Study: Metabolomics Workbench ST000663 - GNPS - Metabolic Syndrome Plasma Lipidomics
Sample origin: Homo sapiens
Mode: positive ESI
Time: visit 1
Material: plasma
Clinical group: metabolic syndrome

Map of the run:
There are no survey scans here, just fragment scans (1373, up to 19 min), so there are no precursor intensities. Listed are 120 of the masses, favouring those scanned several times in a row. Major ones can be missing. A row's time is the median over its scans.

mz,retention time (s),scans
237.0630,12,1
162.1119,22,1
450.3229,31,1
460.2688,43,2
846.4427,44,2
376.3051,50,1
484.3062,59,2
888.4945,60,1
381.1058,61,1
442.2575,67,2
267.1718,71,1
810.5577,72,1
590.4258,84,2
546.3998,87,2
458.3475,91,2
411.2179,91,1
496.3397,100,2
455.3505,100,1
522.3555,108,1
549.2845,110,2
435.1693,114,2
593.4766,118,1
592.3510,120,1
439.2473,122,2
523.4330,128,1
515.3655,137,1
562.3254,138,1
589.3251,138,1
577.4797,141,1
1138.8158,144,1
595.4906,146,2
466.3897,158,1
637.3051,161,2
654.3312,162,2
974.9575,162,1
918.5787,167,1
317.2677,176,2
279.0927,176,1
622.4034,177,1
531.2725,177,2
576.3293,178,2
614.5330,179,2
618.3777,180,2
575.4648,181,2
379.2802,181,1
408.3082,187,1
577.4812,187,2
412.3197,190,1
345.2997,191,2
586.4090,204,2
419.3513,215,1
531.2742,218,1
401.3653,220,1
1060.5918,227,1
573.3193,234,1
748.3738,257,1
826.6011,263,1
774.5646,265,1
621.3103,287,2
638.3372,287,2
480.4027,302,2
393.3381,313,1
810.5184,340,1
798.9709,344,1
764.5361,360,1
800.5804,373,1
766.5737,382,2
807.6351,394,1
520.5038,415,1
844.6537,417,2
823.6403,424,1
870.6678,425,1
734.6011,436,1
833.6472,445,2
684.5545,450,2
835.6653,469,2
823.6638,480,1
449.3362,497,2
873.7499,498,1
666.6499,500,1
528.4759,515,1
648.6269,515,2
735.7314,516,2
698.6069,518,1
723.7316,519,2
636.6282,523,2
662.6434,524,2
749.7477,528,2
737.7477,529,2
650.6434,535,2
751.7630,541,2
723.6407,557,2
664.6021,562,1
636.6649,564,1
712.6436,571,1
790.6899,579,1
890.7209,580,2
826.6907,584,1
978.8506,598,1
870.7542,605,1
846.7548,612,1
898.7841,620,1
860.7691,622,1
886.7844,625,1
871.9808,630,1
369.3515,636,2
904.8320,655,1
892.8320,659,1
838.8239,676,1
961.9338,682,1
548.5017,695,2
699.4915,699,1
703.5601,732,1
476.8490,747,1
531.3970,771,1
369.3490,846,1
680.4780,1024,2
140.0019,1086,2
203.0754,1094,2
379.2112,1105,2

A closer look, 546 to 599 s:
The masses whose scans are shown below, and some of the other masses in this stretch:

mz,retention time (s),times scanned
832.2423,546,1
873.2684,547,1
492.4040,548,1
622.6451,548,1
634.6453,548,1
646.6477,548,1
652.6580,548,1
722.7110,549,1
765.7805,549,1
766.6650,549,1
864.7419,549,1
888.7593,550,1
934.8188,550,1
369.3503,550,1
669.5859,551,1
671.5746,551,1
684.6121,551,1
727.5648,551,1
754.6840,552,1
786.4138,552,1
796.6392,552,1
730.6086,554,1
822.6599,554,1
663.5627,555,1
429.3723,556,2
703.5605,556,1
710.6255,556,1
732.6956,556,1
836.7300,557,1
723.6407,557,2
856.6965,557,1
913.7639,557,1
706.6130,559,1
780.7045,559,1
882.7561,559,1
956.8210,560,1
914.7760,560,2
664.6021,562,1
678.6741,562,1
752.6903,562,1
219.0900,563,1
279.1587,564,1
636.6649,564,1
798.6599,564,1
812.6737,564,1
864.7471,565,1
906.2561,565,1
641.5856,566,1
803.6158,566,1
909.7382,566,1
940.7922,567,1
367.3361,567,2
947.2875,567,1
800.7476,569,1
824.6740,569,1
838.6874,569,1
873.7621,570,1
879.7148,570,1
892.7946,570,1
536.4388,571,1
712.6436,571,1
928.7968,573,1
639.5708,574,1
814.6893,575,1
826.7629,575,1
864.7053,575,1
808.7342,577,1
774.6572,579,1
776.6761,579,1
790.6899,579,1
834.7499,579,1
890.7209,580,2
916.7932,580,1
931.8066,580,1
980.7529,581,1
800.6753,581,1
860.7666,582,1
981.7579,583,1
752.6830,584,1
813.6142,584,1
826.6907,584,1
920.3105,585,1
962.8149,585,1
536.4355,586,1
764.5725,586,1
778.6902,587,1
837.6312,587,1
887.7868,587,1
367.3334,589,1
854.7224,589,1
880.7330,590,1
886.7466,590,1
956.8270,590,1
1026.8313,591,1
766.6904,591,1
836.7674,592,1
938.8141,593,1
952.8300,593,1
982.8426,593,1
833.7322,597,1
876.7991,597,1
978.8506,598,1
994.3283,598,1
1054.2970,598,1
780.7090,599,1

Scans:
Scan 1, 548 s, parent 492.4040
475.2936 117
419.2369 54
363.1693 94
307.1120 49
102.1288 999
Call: Best ion formula, uncertain: C30H54NO4+. This scan alone may not settle the call. Estimated probability 0.80.

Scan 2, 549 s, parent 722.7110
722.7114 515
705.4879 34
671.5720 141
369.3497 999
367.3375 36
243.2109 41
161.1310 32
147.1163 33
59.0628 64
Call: Ranked ion formulas (unconfirmed): C50H92NO+ 0.51; C45H92N3O3+ 0.08. Under C50H92NO+: fragments: 369.3497 C27H45+, 243.2109 C18H27+.

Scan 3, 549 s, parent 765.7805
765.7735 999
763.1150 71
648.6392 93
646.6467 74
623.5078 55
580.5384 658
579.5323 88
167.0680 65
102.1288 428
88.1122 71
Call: By mass alone: 102.1288 C6H16N+, 88.1122 C5H14N+.

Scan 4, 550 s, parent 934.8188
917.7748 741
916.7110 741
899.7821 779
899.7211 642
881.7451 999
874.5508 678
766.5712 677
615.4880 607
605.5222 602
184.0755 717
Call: Neutral losses: H2O + NH3 to 899.7821.

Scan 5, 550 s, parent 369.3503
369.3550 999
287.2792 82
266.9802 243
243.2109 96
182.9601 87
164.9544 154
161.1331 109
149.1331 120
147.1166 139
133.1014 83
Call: Composition C27H45+; not identified further. May be an in-source fragment.

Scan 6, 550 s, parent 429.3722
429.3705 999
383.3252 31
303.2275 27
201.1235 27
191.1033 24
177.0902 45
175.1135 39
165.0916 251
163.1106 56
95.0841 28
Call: Composition C29H49O2+; not identified further. This scan alone may not settle the call. Estimated probability 0.97.
Annotated peaks: 429.3705 C29H49O2+ (precursor) | 177.0902 C11H13O2+ | 165.0916 C10H13O2+ | 163.1106 C11H15O+

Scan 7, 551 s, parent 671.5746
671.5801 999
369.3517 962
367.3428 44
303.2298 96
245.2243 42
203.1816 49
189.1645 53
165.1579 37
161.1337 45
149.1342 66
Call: Probably CE 20:5, C47H74O2, as [M+H]+. Estimated probability 0.73.
Annotated peaks: 671.5801 C47H75O2+ (precursor) | 369.3517 C27H45+ | 303.2298 C20H31O2+ | 189.1645 C14H21+ | 161.1337 C12H17+

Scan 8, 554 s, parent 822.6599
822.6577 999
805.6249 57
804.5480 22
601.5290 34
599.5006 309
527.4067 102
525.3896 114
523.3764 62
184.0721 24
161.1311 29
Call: Likely formula C52H84O6 ([M+NH4]+, ion C52H88NO6+). Estimated probability 0.85.
Annotated peaks: 822.6577 C52H88NO6+ (precursor) | 599.5006 C39H67O4+ | 527.4067 C34H55O4+ | 523.3764 C34H51O4+

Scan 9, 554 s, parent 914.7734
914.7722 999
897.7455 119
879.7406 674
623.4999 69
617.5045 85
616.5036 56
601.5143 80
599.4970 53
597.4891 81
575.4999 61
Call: Neutral losses: NH3 to 897.7455, H2O + NH3 to 879.7406.

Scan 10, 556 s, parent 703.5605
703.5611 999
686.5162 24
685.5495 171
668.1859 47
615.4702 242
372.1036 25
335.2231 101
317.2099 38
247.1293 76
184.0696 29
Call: Composition C45H76NaO4+; not identified further. Another ion of the same compound would help confirm this. Estimated probability 0.98.
Annotated peaks: 703.5611 C45H76NaO4+ (precursor) | 685.5495 C45H74NaO3+ loss of H2O | 335.2231 C20H31O4+ | 247.1293 C13H20NaO3+

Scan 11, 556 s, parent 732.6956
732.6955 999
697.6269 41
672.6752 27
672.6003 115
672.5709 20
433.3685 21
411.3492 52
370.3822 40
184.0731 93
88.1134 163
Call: Neutral losses: C2H4O2 to 672.6752. By mass alone: 88.1134 C5H14N+.

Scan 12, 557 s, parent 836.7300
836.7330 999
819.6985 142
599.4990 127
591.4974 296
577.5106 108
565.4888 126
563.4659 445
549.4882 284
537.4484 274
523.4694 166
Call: Best ion formula, uncertain: C51H98NO7+. Estimated probability 0.88.
Annotated peaks: 836.7330 C51H98NO7+ (precursor) | 591.4974 C37H67O5+ | 577.5106 C36H67NO4+• | 563.4659 C35H63O5+ | 549.4882 C35H65O4+ | 537.4484 C33H61O5+ | 523.4694 C33H63O4+

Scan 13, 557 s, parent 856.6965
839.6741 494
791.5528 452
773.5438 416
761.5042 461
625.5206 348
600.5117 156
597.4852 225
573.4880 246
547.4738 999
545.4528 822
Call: Best ion formula, uncertain: C53H94NO7+.
Annotated peaks: 839.6741 C53H91O7+ loss of NH3 | 625.5206 C41H69O4+ | 600.5117 C39H68O4+• | 597.4852 C39H65O4+ | 573.4880 C37H65O4+ | 547.4738 C35H63O4+ | 545.4528 C35H61O4+

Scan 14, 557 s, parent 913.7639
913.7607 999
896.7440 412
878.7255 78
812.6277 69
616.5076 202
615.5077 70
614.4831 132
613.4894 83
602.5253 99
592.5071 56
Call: Best ion formula, uncertain: C57H102NO7+. The selected precursor is its M+1 isotope peak. Estimated probability 0.68.

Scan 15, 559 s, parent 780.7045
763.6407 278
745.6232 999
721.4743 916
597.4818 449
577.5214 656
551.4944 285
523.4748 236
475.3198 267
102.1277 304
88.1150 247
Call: Composition C48H94NO6+; not identified further. This scan alone may not settle the call.

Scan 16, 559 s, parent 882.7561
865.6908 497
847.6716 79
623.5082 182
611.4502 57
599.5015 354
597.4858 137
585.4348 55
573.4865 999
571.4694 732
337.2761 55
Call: Level 3: TG 53:6 | C56H96O6 | [M+NH4]+. Only the total of carbons and double bonds is known.
Annotated peaks: 623.5082 C41H67O4+ | 599.5015 C39H67O4+ | 597.4858 C39H65O4+ | 573.4865 C37H65O4+ | 571.4694 C37H63O4+

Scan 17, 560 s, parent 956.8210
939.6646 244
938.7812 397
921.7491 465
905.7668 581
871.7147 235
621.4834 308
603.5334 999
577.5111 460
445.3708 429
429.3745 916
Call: Unassigned.

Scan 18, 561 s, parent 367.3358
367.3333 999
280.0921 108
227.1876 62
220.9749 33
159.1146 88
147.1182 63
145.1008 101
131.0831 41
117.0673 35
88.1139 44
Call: Composition C27H43+; not identified further. This scan alone may not settle the call.

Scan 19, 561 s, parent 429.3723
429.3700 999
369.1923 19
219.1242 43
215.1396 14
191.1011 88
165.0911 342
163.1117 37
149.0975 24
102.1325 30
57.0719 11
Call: Best ion formula, uncertain: C29H49O2+. Estimated probability 0.88.
Annotated peaks: 429.3700 C29H49O2+ (precursor) | 165.0911 C10H13O2+ | 163.1117 C11H15O+

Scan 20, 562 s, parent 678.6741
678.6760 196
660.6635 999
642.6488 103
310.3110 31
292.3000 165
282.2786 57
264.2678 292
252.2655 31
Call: Tentatively the lipid Cer 44:1;O2 (C44H87NO3, [M+H]+). Estimated probability 0.67.
Annotated peaks: 678.6760 C44H88NO3+ (precursor) | 660.6635 C44H86NO2+ loss of H2O | 292.3000 C20H38N+ | 282.2786 C18H36NO+ | 264.2678 C18H34N+

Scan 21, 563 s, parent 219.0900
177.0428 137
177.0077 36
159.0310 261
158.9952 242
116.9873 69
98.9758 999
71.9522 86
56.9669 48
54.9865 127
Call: Likely metal adduct ion. Estimated probability 0.71.

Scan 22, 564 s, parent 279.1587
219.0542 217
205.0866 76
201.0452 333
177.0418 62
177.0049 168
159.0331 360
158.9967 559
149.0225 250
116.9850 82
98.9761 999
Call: Likely calcium adduct ion: CaC10H27N2O4+. Estimated probability 0.73.

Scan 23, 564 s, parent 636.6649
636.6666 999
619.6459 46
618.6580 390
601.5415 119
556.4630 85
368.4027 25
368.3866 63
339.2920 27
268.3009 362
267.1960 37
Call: [M+H]+ of C42H85NO2; a weak lead is N-[(2S,3R)-3-hydroxyoctadecan-2-yl]tetracosanamide, CCCCCCCCCCCCCCCCCCCCCCCC(=O)NC(C)C(O)CCCCCCCCCCCCCCC or something close to it. Estimated probability 0.50.
Annotated peaks: 636.6666 C42H86NO2+ (precursor) | 618.6580 C42H84NO+ loss of H2O | 368.3866 C24H50NO+ | 268.3009 C18H38N+

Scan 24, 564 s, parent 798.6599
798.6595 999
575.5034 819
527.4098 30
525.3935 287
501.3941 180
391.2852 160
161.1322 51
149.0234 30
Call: Best ion formula, uncertain: C50H88NO6+.
Annotated peaks: 798.6595 C50H88NO6+ (precursor) | 575.5034 C37H67O4+ | 525.3935 C34H53O4+ | 501.3941 C32H53O4+ | 391.2852 C24H39O4+ | 161.1322 C12H17+

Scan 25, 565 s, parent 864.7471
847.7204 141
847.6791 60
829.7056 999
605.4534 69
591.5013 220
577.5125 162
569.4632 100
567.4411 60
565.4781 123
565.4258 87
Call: Best ion formula, uncertain: C56H98NO5+. Another ion of the same compound would help confirm this. Estimated probability 0.51.
Annotated peaks: 847.7204 C56H95O5+ loss of NH3 | 829.7056 C56H93O4+ loss of H2O + NH3 | 567.4411 C37H59O4+ | 565.4258 C37H57O4+

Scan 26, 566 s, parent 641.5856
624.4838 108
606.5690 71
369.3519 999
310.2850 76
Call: Ranked ion formulas (unconfirmed): C43H77O3+ 0.53. Top candidate: [M+H]+ of C43H76O3.

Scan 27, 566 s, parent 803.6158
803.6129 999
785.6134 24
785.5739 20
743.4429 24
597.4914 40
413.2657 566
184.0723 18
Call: Best ion formula, uncertain: C50H84NaO6+.
Annotated peaks: 803.6129 C50H84NaO6+ (precursor) | 597.4914 C39H65O4+

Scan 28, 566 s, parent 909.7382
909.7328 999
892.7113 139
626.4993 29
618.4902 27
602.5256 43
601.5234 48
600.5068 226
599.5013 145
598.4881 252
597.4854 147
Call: Composition C57H98NO7+; not identified further. Estimated probability 0.91. Class: Glycerolipids. The selected precursor is its M+1 isotope peak.

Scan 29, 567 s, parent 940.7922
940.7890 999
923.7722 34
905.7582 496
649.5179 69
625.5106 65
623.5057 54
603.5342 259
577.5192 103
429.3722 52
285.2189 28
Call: Best ion formula, uncertain: C59H106NO7+.
Annotated peaks: 940.7890 C59H106NO7+ (precursor) | 923.7722 C59H103O7+ loss of NH3 | 905.7582 C59H101O6+ loss of H2O + NH3 | 625.5106 C40H67NO4+• | 623.5057 C41H67O4+ | 603.5342 C39H71O4+ | 577.5192 C37H69O4+ | 429.3722 C29H49O2+

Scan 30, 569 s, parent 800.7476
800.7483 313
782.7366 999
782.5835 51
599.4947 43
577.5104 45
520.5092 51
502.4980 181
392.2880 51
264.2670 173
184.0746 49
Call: Likely formula C52H97NO4 ([M+H]+, ion C52H98NO4+). Estimated probability 0.89.
Annotated peaks: 800.7483 C52H98NO4+ (precursor) | 782.7366 C52H96NO3+ loss of H2O | 520.5092 C34H66NO2+ | 502.4980 C34H64NO+ | 264.2670 C18H34N+ | 184.0746 C12H10NO+
Structure candidates for C52H97NO4 [M+H]+, most likely first: CCCCCC=CCC=CCCCCCCCC(=O)OCC(NC(=O)CCCCCCCCCCCCCCC)C(O)C=CCCCCCCCCCCCCC (in silico), p=0.18 | none of these, p=0.82

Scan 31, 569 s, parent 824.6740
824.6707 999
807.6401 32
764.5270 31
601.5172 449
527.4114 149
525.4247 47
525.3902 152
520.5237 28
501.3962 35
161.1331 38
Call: Best ion formula, uncertain: C52H90NO6+.
Annotated peaks: 824.6707 C52H90NO6+ (precursor) | 601.5172 C39H69O4+ | 527.4114 C34H55O4+ | 525.3902 C34H53O4+ | 501.3962 C32H53O4+ | 161.1331 C12H17+

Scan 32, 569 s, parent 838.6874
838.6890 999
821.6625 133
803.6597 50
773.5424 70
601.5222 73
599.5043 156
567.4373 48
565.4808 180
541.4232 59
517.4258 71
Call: Composition C53H92NO6+; not identified further. Estimated probability 0.97.
Annotated peaks: 838.6890 C53H92NO6+ (precursor) | 821.6625 C53H89O6+ loss of NH3 | 803.6597 C53H87O5+ loss of H2O + NH3 | 599.5043 C39H67O4+ | 567.4373 C37H59O4+ | 565.4808 C35H65O5+ | 541.4232 C35H57O4+ | 517.4258 C33H57O4+

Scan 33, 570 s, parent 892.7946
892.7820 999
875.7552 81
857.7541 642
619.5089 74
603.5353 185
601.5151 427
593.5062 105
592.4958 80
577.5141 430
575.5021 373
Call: Likely formula C55H102O7 ([M+NH4]+, ion C55H106NO7+). Estimated probability 0.96. Class: Glycerolipids.
Annotated peaks: 857.7541 C55H101O6+ loss of H2O + NH3 | 603.5353 C39H71O4+ | 593.5062 C36H67NO5+• | 592.4958 C36H66NO5+ | 575.5021 C37H67O4+

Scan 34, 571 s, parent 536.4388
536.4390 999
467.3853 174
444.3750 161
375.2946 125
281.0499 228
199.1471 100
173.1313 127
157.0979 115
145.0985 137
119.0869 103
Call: No annotation.

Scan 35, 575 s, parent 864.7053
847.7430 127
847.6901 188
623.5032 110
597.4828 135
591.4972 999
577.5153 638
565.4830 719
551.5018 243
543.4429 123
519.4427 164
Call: Best ion formula, uncertain: C55H94NO6+.
Annotated peaks: 623.5032 C41H67O4+ | 591.4972 C37H67O5+ | 577.5153 C37H69O4+ | 565.4830 C35H65O5+ | 551.5018 C35H67O4+ | 543.4429 C35H59O4+ | 519.4427 C33H59O4+

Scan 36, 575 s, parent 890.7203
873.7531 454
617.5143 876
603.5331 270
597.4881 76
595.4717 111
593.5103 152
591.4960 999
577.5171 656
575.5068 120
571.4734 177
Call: Best ion formula, uncertain: C57H96NO6+.
Annotated peaks: 617.5143 C39H69O5+ | 603.5331 C39H71O4+ | 597.4881 C39H65O4+ | 595.4717 C39H63O4+ | 593.5103 C37H69O5+ | 591.4960 C37H67O5+ | 577.5171 C37H69O4+ | 571.4734 C37H63O4+

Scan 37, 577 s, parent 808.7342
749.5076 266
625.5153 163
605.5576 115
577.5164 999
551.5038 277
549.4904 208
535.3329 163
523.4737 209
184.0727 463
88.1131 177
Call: Formula only (level 4): ion C50H98NO6+; adduct uncertain.
Annotated peaks: 577.5164 C37H69O4+ | 551.5038 C35H67O4+ | 549.4904 C35H65O4+ | 523.4737 C33H63O4+ | 88.1131 C5H14N+

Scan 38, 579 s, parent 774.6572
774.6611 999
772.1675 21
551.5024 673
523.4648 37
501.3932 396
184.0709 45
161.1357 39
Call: Likely formula C48H84O6 ([M+NH4]+, ion C48H88NO6+). Estimated probability 0.95. Class: Glycerolipids.
Annotated peaks: 774.6611 C48H88NO6+ (precursor) | 551.5024 C35H67O4+ | 501.3932 C32H53O4+

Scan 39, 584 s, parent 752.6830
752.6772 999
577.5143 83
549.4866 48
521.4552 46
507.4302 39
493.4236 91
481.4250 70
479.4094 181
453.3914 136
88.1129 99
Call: Composition C46H90NO6+; not identified further. Estimated probability 1.00. Class: Glycerolipids.
Annotated peaks: 752.6772 C46H90NO6+ (precursor) | 549.4866 C35H65O4+ | 521.4552 C33H61O4+ | 507.4302 C31H57NO4+• | 493.4236 C31H57O4+ | 481.4250 C30H57O4+ | 479.4094 C30H55O4+ | 453.3914 C28H53O4+

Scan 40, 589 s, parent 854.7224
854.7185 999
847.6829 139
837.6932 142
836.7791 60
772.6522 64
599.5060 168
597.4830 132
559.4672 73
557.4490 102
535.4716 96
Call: Composition C54H96NO6+; not identified further. Estimated probability 0.98.
Annotated peaks: 854.7185 C54H96NO6+ (precursor) | 837.6932 C54H93O6+ loss of NH3 | 772.6522 C49H88O6+• | 599.5060 C39H67O4+ | 535.4716 C34H63O4+

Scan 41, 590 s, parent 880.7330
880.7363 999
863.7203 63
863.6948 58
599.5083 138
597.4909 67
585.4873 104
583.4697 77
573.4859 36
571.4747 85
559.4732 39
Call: Composition C56H98NO6+; not identified further. Estimated probability 0.99.
Annotated peaks: 880.7363 C56H98NO6+ (precursor) | 599.5083 C39H67O4+ | 597.4909 C39H65O4+ | 585.4873 C38H65O4+ | 583.4697 C38H63O4+ | 573.4859 C37H65O4+ | 571.4747 C37H63O4+ | 559.4732 C36H63O4+

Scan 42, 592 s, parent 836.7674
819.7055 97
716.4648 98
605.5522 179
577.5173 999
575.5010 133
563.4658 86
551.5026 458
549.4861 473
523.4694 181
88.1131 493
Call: Composition C52H102NO6+; not identified further. Estimated probability 0.99. Class: Glycerolipids.
Annotated peaks: 605.5522 C39H73O4+ | 577.5173 C37H69O4+ | 551.5026 C35H67O4+ | 549.4861 C35H65O4+ | 523.4694 C33H63O4+

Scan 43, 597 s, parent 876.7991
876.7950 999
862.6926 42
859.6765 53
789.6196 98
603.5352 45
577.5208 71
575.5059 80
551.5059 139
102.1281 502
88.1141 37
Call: Composition C55H106NO6+; not identified further. Estimated probability 0.90. Class: Glycerolipids.
Annotated peaks: 876.7950 C55H106NO6+ (precursor) | 603.5352 C39H71O4+ | 577.5208 C37H69O4+ | 575.5059 C37H67O4+ | 551.5059 C35H67O4+

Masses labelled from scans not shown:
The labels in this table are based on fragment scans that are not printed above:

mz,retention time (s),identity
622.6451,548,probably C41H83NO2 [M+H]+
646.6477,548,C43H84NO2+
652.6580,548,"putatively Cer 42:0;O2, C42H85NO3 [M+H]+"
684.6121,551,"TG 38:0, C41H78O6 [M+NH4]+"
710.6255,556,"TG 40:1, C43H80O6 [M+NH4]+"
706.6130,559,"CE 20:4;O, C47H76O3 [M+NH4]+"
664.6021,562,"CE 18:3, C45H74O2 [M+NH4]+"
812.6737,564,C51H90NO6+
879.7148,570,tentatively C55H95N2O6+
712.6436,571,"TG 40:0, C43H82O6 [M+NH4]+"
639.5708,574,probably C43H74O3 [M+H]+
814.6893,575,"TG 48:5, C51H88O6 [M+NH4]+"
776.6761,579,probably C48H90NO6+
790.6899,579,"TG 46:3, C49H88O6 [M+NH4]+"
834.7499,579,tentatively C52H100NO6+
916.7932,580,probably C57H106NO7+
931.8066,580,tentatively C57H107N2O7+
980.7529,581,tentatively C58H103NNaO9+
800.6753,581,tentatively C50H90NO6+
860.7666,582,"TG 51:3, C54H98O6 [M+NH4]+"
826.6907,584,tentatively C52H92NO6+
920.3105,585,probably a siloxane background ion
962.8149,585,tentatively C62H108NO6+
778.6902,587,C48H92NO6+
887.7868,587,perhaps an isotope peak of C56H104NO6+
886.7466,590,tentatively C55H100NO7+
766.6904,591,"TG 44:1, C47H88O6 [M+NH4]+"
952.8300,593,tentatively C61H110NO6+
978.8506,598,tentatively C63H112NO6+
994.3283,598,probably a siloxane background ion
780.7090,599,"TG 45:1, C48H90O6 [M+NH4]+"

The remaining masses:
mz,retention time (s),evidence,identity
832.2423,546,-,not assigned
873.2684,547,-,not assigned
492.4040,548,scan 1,tentatively C30H54NO4+
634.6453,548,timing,probably [M+H-H2O]+ of the molecule that gives 652.6580 (putatively Cer 42:0;O2)
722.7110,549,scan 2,not assigned
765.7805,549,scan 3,not assigned
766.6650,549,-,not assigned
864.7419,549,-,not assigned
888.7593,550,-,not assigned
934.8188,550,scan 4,not assigned
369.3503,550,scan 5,probably C27H45+
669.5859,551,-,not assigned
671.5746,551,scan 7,"likely CE 20:5, C47H74O2 [M+H]+"
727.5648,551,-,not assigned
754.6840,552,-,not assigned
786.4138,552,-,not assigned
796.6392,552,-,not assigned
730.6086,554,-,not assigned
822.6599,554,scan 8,probably C52H84O6 [M+NH4]+
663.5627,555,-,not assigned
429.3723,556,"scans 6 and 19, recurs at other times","probably C29H49O2+ (perhaps background, or a peak's tail)"
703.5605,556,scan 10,probably C45H76NaO4+
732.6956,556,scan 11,not assigned
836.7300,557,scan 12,tentatively C51H98NO7+
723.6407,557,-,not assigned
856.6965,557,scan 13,tentatively C53H94NO7+
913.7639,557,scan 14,perhaps an isotope peak of C57H102NO7+
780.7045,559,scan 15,probably C48H94NO6+
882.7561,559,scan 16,"TG 53:6, C56H96O6 [M+NH4]+"
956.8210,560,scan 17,not assigned
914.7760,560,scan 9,not assigned
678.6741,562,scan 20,"tentatively Cer 44:1;O2, C44H87NO3 [M+H]+"
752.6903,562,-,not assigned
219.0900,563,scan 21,probably a metal adduct ion
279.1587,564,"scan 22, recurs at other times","probably a calcium adduct ion (perhaps background, or a peak's tail)"
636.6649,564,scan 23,"tentatively N-[(2S,3R)-3-hydroxyoctadecan-2-yl]tetracosanamide or an isomer, C42H85NO2 [M+H]+"
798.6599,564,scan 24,tentatively C50H88NO6+
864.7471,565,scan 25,tentatively C56H98NO5+
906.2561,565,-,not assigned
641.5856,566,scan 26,not assigned
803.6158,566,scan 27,tentatively C50H84NaO6+
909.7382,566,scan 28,perhaps an isotope peak of C57H98NO7+
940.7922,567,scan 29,tentatively C59H106NO7+
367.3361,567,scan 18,probably C27H43+
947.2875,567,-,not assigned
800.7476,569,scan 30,probably C52H97NO4 [M+H]+
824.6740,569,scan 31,tentatively C52H90NO6+
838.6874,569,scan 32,C53H92NO6+
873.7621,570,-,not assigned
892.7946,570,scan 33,probably C55H102O7 [M+NH4]+
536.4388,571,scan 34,not assigned
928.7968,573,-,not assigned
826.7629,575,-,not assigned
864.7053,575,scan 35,tentatively C55H94NO6+
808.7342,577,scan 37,C50H98NO6+
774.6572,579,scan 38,probably C48H84O6 [M+NH4]+
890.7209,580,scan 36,tentatively C57H96NO6+
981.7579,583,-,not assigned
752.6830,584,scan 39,C46H90NO6+
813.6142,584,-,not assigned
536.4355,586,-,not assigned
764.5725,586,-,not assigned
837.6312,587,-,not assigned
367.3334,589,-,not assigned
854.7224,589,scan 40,C54H96NO6+
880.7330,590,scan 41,C56H98NO6+
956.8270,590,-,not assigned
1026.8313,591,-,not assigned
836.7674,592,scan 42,C52H102NO6+
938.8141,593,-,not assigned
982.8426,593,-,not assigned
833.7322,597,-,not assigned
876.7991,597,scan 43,C55H106NO6+
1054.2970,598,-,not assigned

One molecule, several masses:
- At 548 s, 2 masses probably come from one molecule, putatively Cer 42:0;O2 (C42H85NO3): 652.6580 [M+H]+ and 634.6453 [M+H-H2O]+.